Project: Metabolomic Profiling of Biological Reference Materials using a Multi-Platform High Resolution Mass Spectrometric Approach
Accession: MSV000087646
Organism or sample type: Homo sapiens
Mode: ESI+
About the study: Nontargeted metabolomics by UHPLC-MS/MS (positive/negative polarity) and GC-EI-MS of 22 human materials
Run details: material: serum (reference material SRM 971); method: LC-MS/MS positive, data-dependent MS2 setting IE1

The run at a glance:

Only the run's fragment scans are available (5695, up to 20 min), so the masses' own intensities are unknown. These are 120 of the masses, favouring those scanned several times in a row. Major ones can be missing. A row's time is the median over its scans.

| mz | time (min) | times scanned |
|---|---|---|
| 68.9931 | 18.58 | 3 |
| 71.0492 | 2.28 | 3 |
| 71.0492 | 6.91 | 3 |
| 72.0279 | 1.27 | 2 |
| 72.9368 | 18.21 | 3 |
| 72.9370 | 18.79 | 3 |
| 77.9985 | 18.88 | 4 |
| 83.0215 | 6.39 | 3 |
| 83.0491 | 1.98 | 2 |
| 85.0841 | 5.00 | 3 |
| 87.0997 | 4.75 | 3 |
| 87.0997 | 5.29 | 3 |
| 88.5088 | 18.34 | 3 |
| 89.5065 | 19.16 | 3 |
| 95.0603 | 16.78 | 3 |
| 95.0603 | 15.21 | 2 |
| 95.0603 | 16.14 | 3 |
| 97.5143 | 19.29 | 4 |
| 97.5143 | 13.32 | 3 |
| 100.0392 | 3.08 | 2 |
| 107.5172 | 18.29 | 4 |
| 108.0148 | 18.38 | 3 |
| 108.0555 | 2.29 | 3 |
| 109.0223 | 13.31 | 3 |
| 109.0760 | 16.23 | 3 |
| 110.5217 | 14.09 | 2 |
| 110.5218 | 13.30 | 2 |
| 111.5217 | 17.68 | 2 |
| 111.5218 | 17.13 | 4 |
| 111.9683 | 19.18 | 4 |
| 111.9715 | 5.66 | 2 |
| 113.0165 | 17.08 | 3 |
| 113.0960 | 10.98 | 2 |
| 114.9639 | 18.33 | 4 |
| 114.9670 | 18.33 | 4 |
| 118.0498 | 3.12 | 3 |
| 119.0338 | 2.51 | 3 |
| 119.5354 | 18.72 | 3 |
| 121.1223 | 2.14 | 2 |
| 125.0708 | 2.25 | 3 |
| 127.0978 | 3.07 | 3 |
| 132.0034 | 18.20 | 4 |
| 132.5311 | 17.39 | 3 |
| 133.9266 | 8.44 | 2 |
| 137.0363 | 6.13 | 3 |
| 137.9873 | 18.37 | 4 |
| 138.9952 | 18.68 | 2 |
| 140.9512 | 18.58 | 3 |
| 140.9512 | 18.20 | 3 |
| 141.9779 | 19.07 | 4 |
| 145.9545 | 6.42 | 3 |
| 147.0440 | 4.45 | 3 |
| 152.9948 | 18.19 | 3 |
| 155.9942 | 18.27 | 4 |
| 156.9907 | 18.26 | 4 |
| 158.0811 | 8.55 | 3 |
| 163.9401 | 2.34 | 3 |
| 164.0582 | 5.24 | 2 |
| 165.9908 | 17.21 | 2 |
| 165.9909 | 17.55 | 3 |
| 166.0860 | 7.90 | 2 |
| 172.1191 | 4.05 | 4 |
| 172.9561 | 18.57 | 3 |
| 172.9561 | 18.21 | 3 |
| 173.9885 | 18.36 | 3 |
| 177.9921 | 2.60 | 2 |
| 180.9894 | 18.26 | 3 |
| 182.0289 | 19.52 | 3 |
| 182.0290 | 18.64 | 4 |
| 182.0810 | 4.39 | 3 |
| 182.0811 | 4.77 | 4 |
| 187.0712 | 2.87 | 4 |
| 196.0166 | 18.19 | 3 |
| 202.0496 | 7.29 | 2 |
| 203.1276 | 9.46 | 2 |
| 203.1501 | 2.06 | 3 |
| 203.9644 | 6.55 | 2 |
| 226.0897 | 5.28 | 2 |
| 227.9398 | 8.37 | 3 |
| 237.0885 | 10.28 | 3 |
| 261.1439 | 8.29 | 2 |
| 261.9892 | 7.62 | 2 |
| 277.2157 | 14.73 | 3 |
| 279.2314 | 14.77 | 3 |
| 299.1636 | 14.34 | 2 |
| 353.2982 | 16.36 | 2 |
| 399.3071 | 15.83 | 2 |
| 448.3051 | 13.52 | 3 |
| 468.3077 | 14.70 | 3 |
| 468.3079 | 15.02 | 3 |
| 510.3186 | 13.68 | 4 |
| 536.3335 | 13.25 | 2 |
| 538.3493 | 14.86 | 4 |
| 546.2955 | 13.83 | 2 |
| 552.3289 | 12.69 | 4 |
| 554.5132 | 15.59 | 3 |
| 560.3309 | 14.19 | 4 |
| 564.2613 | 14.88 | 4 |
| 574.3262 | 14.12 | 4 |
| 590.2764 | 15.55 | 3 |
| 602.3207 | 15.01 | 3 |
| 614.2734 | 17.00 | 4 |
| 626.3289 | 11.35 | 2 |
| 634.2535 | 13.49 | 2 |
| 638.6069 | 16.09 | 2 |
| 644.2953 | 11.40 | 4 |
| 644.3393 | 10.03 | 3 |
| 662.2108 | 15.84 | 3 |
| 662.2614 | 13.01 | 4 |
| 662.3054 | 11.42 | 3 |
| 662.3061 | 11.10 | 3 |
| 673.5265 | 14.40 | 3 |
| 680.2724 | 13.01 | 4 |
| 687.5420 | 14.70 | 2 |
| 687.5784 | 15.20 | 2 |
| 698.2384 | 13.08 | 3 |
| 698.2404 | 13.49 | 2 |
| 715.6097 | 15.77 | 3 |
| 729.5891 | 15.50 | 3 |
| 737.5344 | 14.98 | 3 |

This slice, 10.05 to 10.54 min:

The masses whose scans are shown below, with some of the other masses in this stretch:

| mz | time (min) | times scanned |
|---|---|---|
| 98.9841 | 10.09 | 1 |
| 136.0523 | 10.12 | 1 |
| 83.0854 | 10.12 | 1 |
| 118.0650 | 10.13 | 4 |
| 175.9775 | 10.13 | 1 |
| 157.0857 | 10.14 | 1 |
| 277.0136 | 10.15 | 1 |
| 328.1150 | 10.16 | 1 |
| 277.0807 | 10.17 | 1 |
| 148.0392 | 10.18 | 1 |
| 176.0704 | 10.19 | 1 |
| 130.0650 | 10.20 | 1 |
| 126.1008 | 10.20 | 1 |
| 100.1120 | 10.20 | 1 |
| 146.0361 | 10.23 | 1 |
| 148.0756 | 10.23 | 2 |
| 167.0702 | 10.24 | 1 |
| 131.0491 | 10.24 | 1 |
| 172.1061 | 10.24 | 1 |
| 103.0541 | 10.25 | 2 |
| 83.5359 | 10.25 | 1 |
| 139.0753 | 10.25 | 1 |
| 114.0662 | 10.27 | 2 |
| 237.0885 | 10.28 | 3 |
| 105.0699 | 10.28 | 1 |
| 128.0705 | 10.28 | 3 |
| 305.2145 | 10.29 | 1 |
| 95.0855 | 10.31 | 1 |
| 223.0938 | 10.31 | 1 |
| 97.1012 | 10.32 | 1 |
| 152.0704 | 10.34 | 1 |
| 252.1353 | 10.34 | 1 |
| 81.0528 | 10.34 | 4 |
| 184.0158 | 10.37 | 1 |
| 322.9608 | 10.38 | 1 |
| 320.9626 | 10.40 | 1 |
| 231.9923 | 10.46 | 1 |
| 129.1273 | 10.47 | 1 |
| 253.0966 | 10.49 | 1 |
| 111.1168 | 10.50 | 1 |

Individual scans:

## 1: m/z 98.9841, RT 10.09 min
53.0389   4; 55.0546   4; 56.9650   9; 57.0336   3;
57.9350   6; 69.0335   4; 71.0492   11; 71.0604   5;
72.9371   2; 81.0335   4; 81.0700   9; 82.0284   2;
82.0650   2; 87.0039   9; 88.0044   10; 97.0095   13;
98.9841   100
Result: No annotation.

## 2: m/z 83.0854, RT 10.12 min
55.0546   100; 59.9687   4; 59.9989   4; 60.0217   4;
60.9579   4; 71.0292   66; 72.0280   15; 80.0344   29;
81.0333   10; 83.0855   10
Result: Ion formula C6H11+; adduct and structure open.

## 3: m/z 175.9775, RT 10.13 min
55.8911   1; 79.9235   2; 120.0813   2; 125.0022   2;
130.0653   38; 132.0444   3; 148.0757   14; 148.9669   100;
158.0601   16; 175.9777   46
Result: Mass differences fit HCN to 148.9669.

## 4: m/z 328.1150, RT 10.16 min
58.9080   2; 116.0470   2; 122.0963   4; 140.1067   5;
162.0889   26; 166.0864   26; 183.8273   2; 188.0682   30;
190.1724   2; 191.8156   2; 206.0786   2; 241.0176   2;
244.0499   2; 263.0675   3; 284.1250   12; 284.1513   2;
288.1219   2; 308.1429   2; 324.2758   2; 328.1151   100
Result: Likely formula C16H19NO5 ([M+Na]+, ion C16H19NNaO5+). Another ion of the same compound would help confirm this. Estimated probability 0.83.
Peak assignments: 328.1151 C16H19NNaO5+ (precursor) | 288.1219 C16H18NO4+ | 284.1250 C15H19NNaO3+ | 206.0786 C9H13NNaO3+ | 188.0682 C9H11NNaO2+ | 166.0864 C9H12NO2+ | 162.0889 C8H13NNaO+ | 140.1067 C8H14NO+ | 122.0963 C8H12N+ | 116.0470 C6H7NNa+

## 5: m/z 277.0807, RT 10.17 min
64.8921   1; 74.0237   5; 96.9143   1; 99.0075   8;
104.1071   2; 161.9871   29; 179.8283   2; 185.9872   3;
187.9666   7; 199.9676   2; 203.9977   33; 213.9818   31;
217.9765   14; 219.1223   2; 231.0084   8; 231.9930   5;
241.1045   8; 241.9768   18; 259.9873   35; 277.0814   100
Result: Mass differences fit HCl to 241.1045. Small ions: 99.0075 C4H3O3+, 74.0237 C2H4NO2+.

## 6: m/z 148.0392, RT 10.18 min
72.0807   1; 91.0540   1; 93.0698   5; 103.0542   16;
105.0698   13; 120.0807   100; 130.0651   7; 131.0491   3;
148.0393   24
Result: Tentative composition C8H6NO2+. Much of the strong signal is not assigned to this ion.

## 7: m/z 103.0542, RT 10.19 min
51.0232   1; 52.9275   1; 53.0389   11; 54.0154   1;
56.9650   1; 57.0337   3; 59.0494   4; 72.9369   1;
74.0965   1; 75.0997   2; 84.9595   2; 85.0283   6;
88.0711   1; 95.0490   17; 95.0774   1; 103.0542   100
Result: Ion formula C8H7+; adduct and structure open. May be an in-source fragment.

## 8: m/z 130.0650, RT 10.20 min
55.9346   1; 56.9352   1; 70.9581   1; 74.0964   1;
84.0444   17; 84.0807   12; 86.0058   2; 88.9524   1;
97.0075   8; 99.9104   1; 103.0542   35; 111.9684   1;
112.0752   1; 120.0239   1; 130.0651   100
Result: Ion formula C9H8N+; adduct and structure open.

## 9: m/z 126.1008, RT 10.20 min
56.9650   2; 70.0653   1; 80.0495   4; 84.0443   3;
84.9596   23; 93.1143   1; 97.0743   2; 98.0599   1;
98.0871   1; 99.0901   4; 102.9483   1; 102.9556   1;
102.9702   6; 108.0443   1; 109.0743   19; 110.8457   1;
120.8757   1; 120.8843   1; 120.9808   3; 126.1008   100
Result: Mass differences fit NH3 to 109.0743, HCN to 99.0901. Small ions: 80.0495 C5H6N+.

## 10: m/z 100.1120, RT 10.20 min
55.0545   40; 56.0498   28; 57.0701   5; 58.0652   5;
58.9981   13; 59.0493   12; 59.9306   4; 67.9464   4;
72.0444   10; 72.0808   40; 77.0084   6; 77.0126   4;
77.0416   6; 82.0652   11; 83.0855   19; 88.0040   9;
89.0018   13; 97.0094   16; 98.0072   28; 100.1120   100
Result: Likely formula C6H13N ([M+H]+, ion C6H14N+). Estimated probability 0.80.
Peak assignments: 100.1120 C6H14N+ (precursor) | 83.0855 C6H11+ | 72.0808 C4H10N+ | 58.0652 C3H8N+ | 57.0701 C4H9+ | 56.0498 C3H6N+ | 55.0545 C4H7+

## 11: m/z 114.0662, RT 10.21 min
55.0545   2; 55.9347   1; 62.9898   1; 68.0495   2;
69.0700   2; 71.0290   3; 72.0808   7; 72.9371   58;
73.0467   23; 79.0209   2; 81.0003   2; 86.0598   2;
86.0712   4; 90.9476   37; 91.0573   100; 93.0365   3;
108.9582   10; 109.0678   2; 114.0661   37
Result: Tentative composition C4H8N3O+. The call may need more than this one scan. Much of the strong signal is not assigned to this ion.

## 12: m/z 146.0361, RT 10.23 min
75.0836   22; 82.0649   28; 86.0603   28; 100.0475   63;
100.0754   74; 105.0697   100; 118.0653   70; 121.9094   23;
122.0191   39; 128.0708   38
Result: Small ions: 86.0603 C4H8NO+, 82.0649 C5H8N+.

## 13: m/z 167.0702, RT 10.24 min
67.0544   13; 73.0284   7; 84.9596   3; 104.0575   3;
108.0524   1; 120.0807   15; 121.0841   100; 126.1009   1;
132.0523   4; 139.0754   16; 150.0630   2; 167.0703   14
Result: Mass differences fit CO to 139.0754. Small ions: 139.0754 C8H11O2+, 73.0284 C3H5O2+, 67.0544 C5H7+.

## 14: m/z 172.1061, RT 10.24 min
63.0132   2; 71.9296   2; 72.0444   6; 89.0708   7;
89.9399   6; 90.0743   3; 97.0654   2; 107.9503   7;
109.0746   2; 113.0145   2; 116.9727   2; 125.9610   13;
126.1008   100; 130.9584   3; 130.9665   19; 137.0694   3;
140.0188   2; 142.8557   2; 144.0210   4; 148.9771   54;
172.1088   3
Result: Mass differences fit CH2O2 to 126.1008. Small ions: 89.0708 C3H9N2O+, 72.0444 C3H6NO+.

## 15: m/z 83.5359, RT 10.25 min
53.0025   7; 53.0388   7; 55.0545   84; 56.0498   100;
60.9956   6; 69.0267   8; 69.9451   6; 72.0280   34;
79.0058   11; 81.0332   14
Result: Unassigned.

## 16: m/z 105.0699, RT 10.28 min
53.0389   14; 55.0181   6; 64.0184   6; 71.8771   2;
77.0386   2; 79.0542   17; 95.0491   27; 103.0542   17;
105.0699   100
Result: Ion formula C8H9+; adduct and structure open.

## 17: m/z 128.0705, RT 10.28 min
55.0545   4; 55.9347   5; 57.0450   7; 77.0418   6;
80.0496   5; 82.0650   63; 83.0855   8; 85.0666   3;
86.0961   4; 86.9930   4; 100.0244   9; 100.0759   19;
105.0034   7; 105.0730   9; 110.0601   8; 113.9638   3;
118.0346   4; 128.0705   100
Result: Ion formula C6H10NO2+; adduct and structure open. A better scan would help confirm this. Estimated probability 0.98.
Peak assignments: 128.0705 C6H10NO2+ (precursor) | 110.0601 C6H8NO+ | 100.0759 C5H10NO+ | 82.0650 C5H8N+ | 80.0496 C5H6N+ | 55.0545 C4H7+

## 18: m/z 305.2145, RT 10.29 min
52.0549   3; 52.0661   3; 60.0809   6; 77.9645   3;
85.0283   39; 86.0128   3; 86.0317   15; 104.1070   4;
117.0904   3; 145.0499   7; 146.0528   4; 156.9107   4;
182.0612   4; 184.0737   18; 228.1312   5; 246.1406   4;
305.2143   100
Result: Mass differences fit C3H9N to 246.1406. Small ions: 117.0904 C6H13O2+, 104.1070 C5H14NO+, 85.0283 C4H5O2+, 60.0809 C3H10N+.

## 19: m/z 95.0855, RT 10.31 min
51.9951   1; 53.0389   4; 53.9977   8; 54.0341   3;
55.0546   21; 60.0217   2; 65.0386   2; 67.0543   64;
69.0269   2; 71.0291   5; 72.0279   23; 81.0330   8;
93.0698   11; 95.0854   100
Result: Tentative composition C7H11+. Estimated probability 0.90.
Peak assignments: 95.0854 C7H11+ (precursor) | 67.0543 C5H7+ | 55.0546 C4H7+ | 53.0389 C4H5+

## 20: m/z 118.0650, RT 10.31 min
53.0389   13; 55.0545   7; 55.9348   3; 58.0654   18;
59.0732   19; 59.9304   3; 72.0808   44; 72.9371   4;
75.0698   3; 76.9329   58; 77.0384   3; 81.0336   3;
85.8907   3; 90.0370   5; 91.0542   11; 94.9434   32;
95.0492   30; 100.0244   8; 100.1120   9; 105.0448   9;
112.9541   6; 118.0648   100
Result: Ion formula C8H8N+; adduct and structure open.

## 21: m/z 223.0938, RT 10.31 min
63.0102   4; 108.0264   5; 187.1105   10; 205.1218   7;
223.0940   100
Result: Tentative composition C10H16NaO4+. May be an in-source fragment.

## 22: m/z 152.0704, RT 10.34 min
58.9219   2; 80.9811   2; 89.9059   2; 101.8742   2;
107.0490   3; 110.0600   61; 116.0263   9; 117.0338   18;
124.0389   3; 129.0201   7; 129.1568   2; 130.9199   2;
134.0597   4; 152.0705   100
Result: Likely Acetaminophen, CC(=O)Nc1ccc(O)cc1 (C8H9NO2, [M+H]+). Estimated probability 0.71.
Candidates for C8H9NO2 [M+H]+, with the chance of each: Acetaminophen, CC(=O)Nc1ccc(O)cc1, p=71% | not listed, p=29%
Peak assignments: 152.0705 C8H10NO2+ (precursor) | 134.0597 C8H8NO+ | 124.0389 C6H6NO2+ | 117.0338 C8H5O+ | 110.0600 C6H8NO+ | 107.0490 C7H7O+

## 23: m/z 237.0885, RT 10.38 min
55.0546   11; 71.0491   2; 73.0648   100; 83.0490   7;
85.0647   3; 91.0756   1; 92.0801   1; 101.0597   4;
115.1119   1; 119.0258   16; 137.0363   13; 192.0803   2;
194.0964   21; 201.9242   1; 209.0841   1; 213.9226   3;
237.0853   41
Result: Formula candidates: C9H18O5P+, score 0.63; C14H14NaO2+, score 0.13. The first would be C9H17O5P as [M+H]+. Under C9H18O5P+: peaks explained: 137.0363 C4H10O3P+, 101.0597 C5H9O2+, 83.0490 C5H7O+, 73.0648 C4H9O+, 55.0546 C4H7+.

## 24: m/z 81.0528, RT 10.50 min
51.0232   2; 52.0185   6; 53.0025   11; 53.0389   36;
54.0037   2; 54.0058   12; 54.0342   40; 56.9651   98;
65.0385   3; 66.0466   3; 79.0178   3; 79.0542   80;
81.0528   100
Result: Unknown.

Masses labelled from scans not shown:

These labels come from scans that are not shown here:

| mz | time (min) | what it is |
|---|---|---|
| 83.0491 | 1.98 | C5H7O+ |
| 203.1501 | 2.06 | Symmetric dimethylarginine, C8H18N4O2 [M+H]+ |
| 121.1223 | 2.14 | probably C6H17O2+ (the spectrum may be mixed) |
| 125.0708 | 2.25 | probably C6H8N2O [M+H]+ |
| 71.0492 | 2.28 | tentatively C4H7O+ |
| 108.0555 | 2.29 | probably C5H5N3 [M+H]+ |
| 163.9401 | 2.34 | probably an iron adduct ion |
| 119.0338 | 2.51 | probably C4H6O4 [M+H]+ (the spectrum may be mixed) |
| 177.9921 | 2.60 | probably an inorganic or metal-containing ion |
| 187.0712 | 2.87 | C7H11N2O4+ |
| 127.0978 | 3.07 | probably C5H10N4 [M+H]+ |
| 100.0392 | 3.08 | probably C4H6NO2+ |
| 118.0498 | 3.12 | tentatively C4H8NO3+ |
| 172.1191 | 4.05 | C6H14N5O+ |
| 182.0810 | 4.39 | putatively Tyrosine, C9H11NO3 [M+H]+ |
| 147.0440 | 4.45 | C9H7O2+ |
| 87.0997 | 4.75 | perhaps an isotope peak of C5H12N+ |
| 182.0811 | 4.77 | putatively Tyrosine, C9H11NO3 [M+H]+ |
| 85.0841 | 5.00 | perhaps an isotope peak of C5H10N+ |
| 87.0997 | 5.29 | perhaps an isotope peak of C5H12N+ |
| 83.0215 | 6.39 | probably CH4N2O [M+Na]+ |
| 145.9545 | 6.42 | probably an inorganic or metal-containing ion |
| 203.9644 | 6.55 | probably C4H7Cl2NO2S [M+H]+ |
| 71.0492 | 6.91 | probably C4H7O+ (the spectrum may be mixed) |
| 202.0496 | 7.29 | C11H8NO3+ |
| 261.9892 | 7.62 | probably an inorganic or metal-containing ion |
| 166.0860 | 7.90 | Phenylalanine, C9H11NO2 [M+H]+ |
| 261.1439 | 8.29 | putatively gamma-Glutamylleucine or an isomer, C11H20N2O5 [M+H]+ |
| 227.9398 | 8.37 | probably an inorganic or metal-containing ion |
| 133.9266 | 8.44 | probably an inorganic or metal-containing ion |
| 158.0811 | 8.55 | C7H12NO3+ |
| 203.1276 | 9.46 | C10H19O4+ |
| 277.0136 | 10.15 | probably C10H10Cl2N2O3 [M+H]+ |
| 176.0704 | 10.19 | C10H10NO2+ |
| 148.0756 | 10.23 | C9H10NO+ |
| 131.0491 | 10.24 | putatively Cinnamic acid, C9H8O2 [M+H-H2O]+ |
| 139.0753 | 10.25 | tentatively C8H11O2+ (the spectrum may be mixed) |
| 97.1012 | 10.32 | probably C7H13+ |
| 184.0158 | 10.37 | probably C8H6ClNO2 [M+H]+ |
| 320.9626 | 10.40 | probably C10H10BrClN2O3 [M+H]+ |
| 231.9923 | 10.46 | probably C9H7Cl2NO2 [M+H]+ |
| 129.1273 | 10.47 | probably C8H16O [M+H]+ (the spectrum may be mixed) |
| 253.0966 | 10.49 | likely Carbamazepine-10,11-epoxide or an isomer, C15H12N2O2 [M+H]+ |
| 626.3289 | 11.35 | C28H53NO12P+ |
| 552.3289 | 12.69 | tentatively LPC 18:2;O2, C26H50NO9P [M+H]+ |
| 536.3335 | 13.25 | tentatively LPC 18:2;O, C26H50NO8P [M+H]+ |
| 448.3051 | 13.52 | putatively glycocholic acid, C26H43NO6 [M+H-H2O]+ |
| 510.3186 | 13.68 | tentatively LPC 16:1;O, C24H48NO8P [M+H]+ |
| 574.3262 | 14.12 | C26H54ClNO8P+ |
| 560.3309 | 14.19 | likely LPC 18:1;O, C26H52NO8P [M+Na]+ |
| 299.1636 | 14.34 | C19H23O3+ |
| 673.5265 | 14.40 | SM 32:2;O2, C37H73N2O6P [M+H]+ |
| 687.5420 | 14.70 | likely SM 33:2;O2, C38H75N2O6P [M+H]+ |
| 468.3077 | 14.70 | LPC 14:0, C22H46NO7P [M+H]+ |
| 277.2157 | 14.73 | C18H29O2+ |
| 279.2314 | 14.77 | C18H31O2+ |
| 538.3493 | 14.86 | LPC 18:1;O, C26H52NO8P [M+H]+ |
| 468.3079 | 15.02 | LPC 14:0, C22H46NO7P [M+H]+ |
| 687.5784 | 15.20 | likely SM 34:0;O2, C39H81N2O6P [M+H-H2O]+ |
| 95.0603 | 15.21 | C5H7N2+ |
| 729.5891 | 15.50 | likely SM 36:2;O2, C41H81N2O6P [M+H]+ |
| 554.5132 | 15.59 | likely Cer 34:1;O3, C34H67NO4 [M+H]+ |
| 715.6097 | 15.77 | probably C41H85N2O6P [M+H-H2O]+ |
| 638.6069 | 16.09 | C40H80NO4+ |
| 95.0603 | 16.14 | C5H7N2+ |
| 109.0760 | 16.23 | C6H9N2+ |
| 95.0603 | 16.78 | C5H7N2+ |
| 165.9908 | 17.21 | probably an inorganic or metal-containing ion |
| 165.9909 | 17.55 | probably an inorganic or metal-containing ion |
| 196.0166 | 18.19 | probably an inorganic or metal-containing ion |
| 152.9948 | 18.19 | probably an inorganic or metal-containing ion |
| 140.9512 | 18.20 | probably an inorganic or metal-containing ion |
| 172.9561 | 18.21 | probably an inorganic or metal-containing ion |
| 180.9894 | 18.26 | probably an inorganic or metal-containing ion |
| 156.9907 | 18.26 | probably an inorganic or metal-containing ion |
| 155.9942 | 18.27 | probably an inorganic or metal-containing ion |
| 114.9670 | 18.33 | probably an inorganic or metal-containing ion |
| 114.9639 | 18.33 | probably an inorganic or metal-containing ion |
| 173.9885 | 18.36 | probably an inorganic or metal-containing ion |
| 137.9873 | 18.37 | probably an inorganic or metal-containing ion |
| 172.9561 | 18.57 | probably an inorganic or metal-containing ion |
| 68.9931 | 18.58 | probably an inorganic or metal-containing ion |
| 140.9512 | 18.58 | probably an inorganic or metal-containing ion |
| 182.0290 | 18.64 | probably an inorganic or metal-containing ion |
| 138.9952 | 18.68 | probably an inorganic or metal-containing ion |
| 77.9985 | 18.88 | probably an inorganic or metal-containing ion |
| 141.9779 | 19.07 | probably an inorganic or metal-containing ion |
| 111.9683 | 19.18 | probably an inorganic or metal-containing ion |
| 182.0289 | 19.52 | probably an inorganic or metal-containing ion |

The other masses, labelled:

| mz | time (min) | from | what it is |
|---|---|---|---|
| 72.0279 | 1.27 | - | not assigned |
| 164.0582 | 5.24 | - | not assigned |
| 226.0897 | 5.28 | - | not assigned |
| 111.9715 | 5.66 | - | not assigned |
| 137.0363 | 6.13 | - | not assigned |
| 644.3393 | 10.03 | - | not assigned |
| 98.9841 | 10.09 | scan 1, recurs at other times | not assigned (perhaps background, or a peak's tail) |
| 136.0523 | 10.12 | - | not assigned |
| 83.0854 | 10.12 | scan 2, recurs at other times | probably C6H11+ (perhaps background, or a peak's tail) |
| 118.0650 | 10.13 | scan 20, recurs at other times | probably C8H8N+ (perhaps background, or a peak's tail) |
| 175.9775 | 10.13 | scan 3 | not assigned |
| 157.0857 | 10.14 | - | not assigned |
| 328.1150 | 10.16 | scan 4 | probably C16H19NO5 [M+Na]+ |
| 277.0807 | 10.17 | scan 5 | not assigned |
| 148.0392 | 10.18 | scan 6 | tentatively C8H6NO2+ (the spectrum may be mixed) |
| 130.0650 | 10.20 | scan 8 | probably C9H8N+ |
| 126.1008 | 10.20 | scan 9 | not assigned |
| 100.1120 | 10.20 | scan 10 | probably C6H13N [M+H]+ |
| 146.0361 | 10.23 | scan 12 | not assigned |
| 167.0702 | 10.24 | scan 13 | not assigned |
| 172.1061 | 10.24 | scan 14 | not assigned |
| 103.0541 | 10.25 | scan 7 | probably C8H7+ |
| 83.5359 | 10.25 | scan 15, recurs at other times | not assigned (perhaps background, or a peak's tail) |
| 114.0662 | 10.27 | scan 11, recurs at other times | tentatively C4H8N3O+ (the spectrum may be mixed) (perhaps background, or a peak's tail) |
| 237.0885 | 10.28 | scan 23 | not assigned |
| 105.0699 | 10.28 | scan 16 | probably C8H9+ |
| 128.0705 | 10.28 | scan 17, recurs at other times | probably C6H10NO2+ (perhaps background, or a peak's tail) |
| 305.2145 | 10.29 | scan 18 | not assigned |
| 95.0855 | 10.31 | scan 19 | tentatively C7H11+ |
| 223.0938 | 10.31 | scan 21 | tentatively C10H16NaO4+ |
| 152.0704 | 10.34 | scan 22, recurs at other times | likely Acetaminophen, C8H9NO2 [M+H]+ (perhaps background, or a peak's tail) |
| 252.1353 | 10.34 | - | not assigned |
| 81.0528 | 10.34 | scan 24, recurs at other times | not assigned (perhaps background, or a peak's tail) |
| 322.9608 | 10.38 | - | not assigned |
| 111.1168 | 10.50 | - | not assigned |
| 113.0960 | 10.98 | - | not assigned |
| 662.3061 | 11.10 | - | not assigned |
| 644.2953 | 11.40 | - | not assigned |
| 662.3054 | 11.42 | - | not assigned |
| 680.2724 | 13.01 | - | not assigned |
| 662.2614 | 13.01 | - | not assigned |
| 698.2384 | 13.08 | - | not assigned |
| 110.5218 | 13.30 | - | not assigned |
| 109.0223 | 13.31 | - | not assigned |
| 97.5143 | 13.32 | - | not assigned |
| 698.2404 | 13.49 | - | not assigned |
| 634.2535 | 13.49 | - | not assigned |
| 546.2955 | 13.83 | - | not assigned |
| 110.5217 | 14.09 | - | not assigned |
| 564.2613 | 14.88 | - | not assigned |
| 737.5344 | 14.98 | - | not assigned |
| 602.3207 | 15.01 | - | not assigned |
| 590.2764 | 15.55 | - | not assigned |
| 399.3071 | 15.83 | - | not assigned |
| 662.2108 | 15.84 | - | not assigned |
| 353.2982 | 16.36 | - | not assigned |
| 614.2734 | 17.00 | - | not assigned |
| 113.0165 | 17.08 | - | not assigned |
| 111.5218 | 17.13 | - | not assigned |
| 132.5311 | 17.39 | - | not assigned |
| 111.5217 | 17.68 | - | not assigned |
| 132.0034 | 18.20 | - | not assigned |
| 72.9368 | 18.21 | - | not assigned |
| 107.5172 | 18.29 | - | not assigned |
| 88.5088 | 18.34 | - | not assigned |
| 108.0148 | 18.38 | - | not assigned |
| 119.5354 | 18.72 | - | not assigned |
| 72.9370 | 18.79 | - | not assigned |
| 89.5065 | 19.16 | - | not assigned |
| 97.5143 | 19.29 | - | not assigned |